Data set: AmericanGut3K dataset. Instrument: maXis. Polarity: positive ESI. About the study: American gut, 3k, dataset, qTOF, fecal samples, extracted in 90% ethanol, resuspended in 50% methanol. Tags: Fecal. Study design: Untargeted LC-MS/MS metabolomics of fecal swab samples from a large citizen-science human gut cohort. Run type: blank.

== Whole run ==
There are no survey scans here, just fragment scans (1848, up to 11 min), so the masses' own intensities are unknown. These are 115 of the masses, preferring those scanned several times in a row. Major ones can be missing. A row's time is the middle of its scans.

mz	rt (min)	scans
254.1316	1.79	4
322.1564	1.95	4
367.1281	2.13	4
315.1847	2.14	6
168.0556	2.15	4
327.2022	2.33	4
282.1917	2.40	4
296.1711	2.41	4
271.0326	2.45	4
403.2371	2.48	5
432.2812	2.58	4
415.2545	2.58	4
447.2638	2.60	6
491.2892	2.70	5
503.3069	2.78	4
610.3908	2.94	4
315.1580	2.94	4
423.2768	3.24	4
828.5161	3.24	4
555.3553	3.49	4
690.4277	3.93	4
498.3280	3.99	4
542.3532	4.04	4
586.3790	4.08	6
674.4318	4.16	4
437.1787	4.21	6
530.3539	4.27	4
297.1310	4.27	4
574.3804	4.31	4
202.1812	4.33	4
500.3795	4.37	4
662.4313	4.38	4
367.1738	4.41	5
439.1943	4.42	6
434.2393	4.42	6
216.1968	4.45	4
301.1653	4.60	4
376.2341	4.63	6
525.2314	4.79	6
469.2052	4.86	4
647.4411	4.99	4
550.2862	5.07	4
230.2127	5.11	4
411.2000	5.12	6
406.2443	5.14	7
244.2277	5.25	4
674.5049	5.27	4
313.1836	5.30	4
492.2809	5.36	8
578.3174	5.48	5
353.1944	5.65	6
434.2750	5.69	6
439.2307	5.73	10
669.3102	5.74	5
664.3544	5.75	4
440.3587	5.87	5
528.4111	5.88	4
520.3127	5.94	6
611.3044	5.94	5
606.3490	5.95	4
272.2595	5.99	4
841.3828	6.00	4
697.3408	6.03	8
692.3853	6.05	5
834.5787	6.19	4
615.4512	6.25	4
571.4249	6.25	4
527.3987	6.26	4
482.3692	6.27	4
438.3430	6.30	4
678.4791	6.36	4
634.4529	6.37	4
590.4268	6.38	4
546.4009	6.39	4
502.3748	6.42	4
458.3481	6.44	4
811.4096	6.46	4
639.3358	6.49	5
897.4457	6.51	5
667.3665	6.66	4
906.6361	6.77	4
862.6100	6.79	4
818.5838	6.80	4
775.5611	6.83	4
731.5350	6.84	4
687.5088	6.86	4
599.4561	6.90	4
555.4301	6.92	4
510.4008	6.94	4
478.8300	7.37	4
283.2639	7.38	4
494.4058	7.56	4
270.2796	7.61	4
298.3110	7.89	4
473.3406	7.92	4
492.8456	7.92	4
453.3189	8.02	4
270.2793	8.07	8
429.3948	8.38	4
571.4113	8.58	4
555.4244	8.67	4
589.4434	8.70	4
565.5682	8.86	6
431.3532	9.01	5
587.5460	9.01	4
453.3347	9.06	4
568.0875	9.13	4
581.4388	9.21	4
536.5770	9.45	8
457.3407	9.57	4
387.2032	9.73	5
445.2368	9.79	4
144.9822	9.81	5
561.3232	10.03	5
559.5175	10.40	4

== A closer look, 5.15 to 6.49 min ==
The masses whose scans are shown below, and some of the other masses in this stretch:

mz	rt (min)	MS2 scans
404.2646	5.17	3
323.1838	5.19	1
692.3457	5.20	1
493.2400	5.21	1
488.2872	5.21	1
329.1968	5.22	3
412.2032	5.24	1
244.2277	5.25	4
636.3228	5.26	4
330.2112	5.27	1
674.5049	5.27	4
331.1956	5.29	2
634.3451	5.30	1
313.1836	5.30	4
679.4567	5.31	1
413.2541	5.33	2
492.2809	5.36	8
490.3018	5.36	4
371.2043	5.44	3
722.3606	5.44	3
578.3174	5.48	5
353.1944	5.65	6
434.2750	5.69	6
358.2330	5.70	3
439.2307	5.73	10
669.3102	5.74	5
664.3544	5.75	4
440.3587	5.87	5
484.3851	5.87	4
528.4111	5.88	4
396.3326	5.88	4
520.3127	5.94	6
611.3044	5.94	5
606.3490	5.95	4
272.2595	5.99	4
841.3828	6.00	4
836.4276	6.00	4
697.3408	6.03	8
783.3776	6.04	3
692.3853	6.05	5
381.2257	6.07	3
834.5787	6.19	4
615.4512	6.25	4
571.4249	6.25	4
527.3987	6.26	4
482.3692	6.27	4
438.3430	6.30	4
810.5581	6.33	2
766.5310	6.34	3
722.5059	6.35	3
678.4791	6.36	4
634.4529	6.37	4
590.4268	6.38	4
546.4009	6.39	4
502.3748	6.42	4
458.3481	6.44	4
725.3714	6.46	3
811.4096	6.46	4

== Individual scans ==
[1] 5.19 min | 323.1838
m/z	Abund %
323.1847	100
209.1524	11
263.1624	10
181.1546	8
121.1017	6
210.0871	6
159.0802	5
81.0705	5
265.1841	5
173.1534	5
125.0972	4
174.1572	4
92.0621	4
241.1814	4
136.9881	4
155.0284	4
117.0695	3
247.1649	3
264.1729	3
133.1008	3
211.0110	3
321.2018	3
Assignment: Precursor loses C2H4O2 to 263.1624. Small ions: 121.1017 C9H13+, 117.0695 C9H9+, 81.0705 C6H9+. No formula scored well. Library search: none.

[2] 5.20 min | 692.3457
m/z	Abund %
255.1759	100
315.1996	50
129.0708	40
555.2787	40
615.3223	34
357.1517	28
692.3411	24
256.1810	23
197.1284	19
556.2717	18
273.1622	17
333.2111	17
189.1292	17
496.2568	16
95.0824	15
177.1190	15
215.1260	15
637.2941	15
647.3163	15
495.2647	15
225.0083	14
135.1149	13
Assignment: Best ion formula, uncertain: C32H54NO15+. This ion alone may not settle the call.

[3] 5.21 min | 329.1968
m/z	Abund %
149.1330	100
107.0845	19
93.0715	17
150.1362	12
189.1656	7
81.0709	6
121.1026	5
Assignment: C17H29O6+; most likely C17H28O6 as [M+H]+. No structure assigned. This scan alone may not settle the call. (p = 0.88).
Peak formulas, by exact mass: m/z 107.0845 C8H11+; m/z 149.1330 C11H17+

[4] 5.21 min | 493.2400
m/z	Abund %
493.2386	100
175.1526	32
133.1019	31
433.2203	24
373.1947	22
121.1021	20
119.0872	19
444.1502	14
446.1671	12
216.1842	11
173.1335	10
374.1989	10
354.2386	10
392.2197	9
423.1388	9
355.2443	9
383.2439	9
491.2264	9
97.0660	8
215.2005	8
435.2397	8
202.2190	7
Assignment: Best ion formula, uncertain: C24H38NaO9+. This scan alone may not settle the call.

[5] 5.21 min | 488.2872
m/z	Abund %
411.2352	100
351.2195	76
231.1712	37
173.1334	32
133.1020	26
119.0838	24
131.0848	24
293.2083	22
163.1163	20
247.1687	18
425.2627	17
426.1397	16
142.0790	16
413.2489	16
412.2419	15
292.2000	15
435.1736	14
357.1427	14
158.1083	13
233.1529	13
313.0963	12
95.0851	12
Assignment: Small ions: 131.0848 C10H11+, 95.0851 C7H11+. No formula scored well. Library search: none.

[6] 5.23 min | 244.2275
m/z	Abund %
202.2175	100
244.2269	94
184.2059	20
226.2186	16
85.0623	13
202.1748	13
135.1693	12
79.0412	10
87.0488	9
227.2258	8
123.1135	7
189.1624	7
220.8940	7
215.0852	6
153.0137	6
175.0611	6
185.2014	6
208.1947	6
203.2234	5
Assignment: Ion formula C14H30NO2+; adduct and structure open. This scan alone may not settle the call.

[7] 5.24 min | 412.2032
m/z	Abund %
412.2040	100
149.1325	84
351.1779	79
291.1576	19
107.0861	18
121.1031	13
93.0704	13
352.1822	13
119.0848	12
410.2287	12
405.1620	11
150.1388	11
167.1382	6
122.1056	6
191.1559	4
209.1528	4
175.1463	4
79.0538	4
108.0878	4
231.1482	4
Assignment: C19H32NaO8+; most likely C19H32O8 as [M+Na]+. No structure assigned. What was isolated is the M+1 isotope of that ion. (p = 0.88)

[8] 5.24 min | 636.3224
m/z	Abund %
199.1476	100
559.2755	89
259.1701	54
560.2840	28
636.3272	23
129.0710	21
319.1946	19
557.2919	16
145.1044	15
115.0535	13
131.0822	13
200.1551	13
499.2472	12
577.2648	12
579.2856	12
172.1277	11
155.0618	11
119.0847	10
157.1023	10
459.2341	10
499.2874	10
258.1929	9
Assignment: Small ions: 119.0847 C9H11+, 115.0535 C9H7+. No formula scored well. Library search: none.

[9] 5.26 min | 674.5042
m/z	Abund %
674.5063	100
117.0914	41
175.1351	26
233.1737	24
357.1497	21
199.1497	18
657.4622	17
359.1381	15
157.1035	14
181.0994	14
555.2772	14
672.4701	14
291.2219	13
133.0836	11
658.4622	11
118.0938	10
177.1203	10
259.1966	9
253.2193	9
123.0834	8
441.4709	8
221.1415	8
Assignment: Ion formula C33H72NO12+; adduct and structure open. This scan alone may not settle the call.

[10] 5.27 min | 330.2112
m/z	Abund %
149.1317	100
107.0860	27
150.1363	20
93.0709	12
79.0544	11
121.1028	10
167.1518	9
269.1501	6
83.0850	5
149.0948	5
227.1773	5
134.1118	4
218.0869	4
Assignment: Small ions: 107.0860 C8H11+, 79.0544 C6H7+. Candidate ion formulas, none certain: C17H32NO3S+ 0.09. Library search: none.

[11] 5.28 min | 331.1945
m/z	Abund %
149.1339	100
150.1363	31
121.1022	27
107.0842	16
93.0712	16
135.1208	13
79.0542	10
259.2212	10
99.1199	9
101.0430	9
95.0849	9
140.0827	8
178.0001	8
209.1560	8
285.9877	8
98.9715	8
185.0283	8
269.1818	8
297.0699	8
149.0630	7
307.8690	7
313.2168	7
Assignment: Best ion formula, uncertain: C17H31O4S+. This scan alone may not settle the call.

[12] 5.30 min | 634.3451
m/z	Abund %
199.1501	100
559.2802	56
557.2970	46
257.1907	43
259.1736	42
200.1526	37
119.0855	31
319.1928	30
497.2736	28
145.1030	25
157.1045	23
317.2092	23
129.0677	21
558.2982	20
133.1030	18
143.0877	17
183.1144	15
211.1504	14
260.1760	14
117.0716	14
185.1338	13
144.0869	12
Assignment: Best ion formula, uncertain: C30H52NO13+. This ion alone may not settle the call.

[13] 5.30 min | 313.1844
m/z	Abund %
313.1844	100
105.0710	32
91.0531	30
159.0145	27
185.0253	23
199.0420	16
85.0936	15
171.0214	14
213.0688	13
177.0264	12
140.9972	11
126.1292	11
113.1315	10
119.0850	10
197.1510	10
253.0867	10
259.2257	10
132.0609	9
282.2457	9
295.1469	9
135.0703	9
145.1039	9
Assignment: Best ion formula, uncertain: C17H29O3S+. This scan alone may not settle the call.

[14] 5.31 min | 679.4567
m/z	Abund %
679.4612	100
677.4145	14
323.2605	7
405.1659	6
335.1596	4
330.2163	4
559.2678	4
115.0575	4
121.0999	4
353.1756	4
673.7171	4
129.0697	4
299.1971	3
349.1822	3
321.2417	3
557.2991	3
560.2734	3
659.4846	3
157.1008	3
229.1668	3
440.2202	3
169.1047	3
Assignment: Small ions: 157.1008 C12H13+, 129.0697 C10H9+. No formula scored well. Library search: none.

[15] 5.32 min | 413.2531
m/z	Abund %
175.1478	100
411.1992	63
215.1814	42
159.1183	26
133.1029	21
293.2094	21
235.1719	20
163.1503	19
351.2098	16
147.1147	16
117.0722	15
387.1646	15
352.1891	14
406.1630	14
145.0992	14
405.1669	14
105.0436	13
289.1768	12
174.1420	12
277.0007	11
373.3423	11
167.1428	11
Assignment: Best ion formula, uncertain: C22H37O7+. This scan alone may not settle the call. Some main peaks are unassigned, so the spectrum may be mixed.

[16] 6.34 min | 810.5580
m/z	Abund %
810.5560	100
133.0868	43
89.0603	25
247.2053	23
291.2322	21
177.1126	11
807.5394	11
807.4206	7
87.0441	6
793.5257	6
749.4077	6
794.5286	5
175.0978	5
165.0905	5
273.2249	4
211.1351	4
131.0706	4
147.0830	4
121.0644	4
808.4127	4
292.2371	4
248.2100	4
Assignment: Ion formula C41H80NO14+; adduct and structure open. (p = 0.94).
Peak formulas, by exact mass: m/z 87.0441 C4H7O2+; m/z 89.0603 C4H9O2+; m/z 121.0644 C8H9O+; m/z 131.0706 C6H11O3+; m/z 165.0905 C10H13O2+; m/z 175.0978 C11H13NO+•; m/z 247.2053 C17H27O+; m/z 291.2322 C19H31O2+; m/z 793.5257 C41H77O14+ (NH3 lost); m/z 794.5286 C40H76NO14+ (CH4 lost); m/z 810.5560 C41H80NO14+ (precursor)

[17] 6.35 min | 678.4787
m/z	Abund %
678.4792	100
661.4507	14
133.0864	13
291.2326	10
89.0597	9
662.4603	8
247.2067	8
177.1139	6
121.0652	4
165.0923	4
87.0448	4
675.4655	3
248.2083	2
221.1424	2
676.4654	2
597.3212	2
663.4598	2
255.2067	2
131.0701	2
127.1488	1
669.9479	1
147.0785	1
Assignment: Best ion formula, uncertain: C35H68NO11+. (p = 0.78).
Peak formulas, by exact mass: m/z 87.0448 C4H7O2+; m/z 89.0597 C4H9O2+; m/z 121.0652 C8H9O+; m/z 127.1488 C9H19+; m/z 131.0701 C6H11O3+; m/z 247.2067 C17H27O+; m/z 291.2326 C19H31O2+; m/z 661.4507 C35H65O11+ (NH3 lost); m/z 678.4792 C35H68NO11+ (precursor)

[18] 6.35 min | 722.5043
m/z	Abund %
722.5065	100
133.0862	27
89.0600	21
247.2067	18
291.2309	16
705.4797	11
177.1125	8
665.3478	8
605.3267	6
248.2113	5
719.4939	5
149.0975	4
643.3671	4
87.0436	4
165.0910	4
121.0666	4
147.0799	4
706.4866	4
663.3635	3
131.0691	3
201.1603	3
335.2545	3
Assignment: [M+NH4]+ of C37H68O12; best candidate, uncertain: CCCCCCCCCc1ccc(OCCOCCOCCOCCOCCOCCOCCOCCOCCOCCOCCO)cc1. (p = 0.66).
Possible structures for C37H68O12 [M+NH4]+ (probability): CCCCCCCCCc1ccc(OCCOCCOCCOCCOCCOCCOCCOCCOCCOCCOCCO)cc1, p=0.66; something else, p=0.34
Peak formulas, by exact mass: m/z 87.0436 C4H7O2+; m/z 89.0600 C4H9O2+; m/z 131.0691 C6H11O3+; m/z 147.0799 C10H11O+; m/z 165.0910 C10H13O2+; m/z 247.2067 C17H27O+; m/z 291.2309 C19H31O2+; m/z 705.4797 C37H69O12+ (NH3 lost); m/z 722.5065 C37H72NO12+ (precursor)

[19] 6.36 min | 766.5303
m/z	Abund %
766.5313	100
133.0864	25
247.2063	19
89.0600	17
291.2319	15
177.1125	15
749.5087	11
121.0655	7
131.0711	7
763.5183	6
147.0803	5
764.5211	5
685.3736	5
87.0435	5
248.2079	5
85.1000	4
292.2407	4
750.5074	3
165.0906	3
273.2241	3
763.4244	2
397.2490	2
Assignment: Best ion formula, uncertain: C39H76NO13+. (p = 0.59).
Possible structures for C39H72O13 [M+NH4]+ (probability): CCCCCCCCCc1ccc(OCCOCCOCCOCCOCCOCCOCCOCCOCCOCCOCCOCCO)cc1, p=0.48; something else, p=0.52
Peak formulas, by exact mass: m/z 85.1000 C6H13+; m/z 87.0435 C4H7O2+; m/z 89.0600 C4H9O2+; m/z 121.0655 C8H9O+; m/z 147.0803 C10H11O+; m/z 165.0906 C10H13O2+; m/z 247.2063 C17H27O+; m/z 291.2319 C19H31O2+; m/z 292.2407 C19H32O2+•; m/z 766.5313 C39H76NO13+ (precursor)

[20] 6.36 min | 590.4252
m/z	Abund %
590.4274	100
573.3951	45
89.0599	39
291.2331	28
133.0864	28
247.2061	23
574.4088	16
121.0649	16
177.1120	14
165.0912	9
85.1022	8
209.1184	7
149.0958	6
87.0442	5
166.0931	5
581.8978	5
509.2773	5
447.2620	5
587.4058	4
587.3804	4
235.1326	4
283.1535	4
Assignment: C31H60NO9+; most likely C31H56O9 as [M+NH4]+. No structure assigned. (p = 0.77).
Possible structures for C31H56O9 [M+NH4]+ (probability): CCCCCCC(C)(C)c1ccc(OCCOCCOCCOCCOCCOCCOCCOCCO)cc1, p=0.19; CCCCCCCCCc1ccc(OCCOCCOCCOCCOCCOCCOCCOCCO)cc1, p=0.18; something else, p=0.63
Peak formulas, by exact mass: m/z 87.0442 C4H7O2+; m/z 121.0649 C8H9O+; m/z 149.0958 C10H13O+; m/z 165.0912 C10H13O2+; m/z 209.1184 C15H15N+•; m/z 235.1326 C14H19O3+; m/z 247.2061 C17H27O+; m/z 283.1535 C15H23O5+; m/z 291.2331 C19H31O2+; m/z 573.3951 C31H57O9+ (NH3 lost); m/z 590.4274 C31H60NO9+ (precursor)

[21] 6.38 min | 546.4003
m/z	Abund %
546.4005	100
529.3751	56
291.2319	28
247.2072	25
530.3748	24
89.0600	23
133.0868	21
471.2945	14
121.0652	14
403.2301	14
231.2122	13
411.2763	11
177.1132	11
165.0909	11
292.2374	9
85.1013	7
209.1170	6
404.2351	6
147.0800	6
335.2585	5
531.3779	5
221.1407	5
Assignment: C29H56NO8+; most likely C29H52O8 as [M+NH4]+. No structure assigned. (p = 0.88).
Possible structures for C29H52O8 [M+NH4]+ (probability): CCCCCCC(C)(C)c1ccc(OCCOCCOCCOCCOCCOCCOCCO)cc1, p=0.21; CCCCCCCCCc1ccc(OCCOCCOCCOCCOCCOCCOCCO)cc1, p=0.12; something else, p=0.67
Peak formulas, by exact mass: m/z 85.1013 C6H13+; m/z 121.0652 C8H9O+; m/z 147.0800 C10H11O+; m/z 165.0909 C10H13O2+; m/z 209.1170 C12H17O3+; m/z 291.2319 C19H31O2+; m/z 403.2301 C20H35O8+; m/z 529.3751 C29H53O8+ (NH3 lost); m/z 546.4005 C29H56NO8+ (precursor)

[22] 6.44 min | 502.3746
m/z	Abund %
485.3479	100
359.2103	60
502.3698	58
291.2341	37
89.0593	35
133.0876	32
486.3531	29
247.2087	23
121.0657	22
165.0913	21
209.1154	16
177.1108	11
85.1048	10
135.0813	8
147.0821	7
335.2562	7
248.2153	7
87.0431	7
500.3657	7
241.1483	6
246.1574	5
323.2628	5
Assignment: Best ion formula, uncertain: C27H52NO7+. This scan alone may not settle the call. (p = 0.82).
Peak formulas, by exact mass: m/z 87.0431 C4H7O2+; m/z 165.0913 C10H13O2+; m/z 485.3479 C27H49O7+ (NH3 lost); m/z 502.3698 C27H52NO7+ (precursor)

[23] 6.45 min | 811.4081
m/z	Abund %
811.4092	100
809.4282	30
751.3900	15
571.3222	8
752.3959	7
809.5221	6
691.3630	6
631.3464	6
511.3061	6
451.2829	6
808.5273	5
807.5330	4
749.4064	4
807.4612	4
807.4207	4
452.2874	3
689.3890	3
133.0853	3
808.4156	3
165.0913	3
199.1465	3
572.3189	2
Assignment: Best ion formula, uncertain: C39H64NaO16+.

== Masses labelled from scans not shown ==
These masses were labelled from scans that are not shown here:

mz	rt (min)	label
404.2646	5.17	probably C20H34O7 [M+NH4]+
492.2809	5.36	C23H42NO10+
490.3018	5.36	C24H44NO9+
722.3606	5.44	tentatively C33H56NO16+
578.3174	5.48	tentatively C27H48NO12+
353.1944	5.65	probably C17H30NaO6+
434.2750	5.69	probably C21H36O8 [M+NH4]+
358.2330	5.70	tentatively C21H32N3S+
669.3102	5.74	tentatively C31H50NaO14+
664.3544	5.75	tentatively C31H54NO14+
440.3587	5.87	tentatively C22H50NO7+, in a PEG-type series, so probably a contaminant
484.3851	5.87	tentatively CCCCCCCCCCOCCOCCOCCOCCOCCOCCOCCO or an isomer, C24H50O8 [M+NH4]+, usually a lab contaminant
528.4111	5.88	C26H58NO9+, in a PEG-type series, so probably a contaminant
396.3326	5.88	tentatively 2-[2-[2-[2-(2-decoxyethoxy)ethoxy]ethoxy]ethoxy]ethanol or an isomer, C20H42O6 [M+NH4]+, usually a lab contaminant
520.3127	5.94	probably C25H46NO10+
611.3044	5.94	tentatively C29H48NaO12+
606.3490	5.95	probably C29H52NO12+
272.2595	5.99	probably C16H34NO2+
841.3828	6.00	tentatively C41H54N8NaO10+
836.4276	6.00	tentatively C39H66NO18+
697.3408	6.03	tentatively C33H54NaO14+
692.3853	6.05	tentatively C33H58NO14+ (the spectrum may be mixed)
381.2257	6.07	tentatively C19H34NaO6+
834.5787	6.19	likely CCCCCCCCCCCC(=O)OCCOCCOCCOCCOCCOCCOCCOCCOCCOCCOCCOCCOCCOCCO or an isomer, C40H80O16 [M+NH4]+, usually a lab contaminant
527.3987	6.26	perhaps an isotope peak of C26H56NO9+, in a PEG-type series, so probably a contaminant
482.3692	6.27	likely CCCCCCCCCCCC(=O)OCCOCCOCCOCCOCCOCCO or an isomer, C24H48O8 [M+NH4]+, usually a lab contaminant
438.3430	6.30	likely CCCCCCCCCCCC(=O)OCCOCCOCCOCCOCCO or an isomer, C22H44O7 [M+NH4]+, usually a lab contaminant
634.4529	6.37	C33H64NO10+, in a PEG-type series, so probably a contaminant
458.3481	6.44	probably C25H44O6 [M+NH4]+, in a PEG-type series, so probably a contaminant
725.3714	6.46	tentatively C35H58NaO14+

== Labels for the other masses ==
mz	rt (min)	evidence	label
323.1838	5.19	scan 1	unknown
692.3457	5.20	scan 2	tentatively C32H54NO15+
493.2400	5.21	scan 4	tentatively C24H38NaO9+
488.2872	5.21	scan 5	unknown
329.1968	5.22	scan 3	probably C17H28O6 [M+H]+
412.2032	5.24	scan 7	perhaps an isotope peak of C19H32NaO8+
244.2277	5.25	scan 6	probably C14H30NO2+
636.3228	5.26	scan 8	unknown
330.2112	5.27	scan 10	unknown
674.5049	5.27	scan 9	probably C33H72NO12+
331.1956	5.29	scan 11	tentatively C17H31O4S+
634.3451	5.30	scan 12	tentatively C30H52NO13+
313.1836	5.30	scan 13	tentatively C17H29O3S+
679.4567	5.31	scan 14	unknown
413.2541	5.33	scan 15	tentatively C22H37O7+ (the spectrum may be mixed)
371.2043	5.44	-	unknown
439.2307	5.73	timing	probably [M+Na]+ of the molecule that gives 434.2750 (C21H36O8)
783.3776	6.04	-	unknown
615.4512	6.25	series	likely a PEG-type polymer or detergent, in a series with steps of C2H4O
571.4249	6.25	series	likely a PEG-type polymer or detergent, in a series with steps of C2H4O
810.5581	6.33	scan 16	C41H80NO14+, in a PEG-type series, so probably a contaminant
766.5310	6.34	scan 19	tentatively C39H76NO13+, in a PEG-type series, so probably a contaminant
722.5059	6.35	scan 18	tentatively CCCCCCCCCc1ccc(OCCOCCOCCOCCOCCOCCOCCOCCOCCOCCOCCO)cc1, C37H68O12 [M+NH4]+, usually a lab contaminant
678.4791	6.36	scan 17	tentatively C35H68NO11+, in a PEG-type series, so probably a contaminant
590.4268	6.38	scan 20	probably C31H56O9 [M+NH4]+, in a PEG-type series, so probably a contaminant
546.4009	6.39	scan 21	probably C29H52O8 [M+NH4]+, in a PEG-type series, so probably a contaminant
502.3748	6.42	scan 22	tentatively C27H52NO7+, in a PEG-type series, so probably a contaminant
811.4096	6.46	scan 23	tentatively C39H64NaO16+

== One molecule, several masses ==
- At 5.69 min, 2 masses probably come from one molecule, C21H36O8: 434.2750 [M+NH4]+ and 439.2307 [M+Na]+.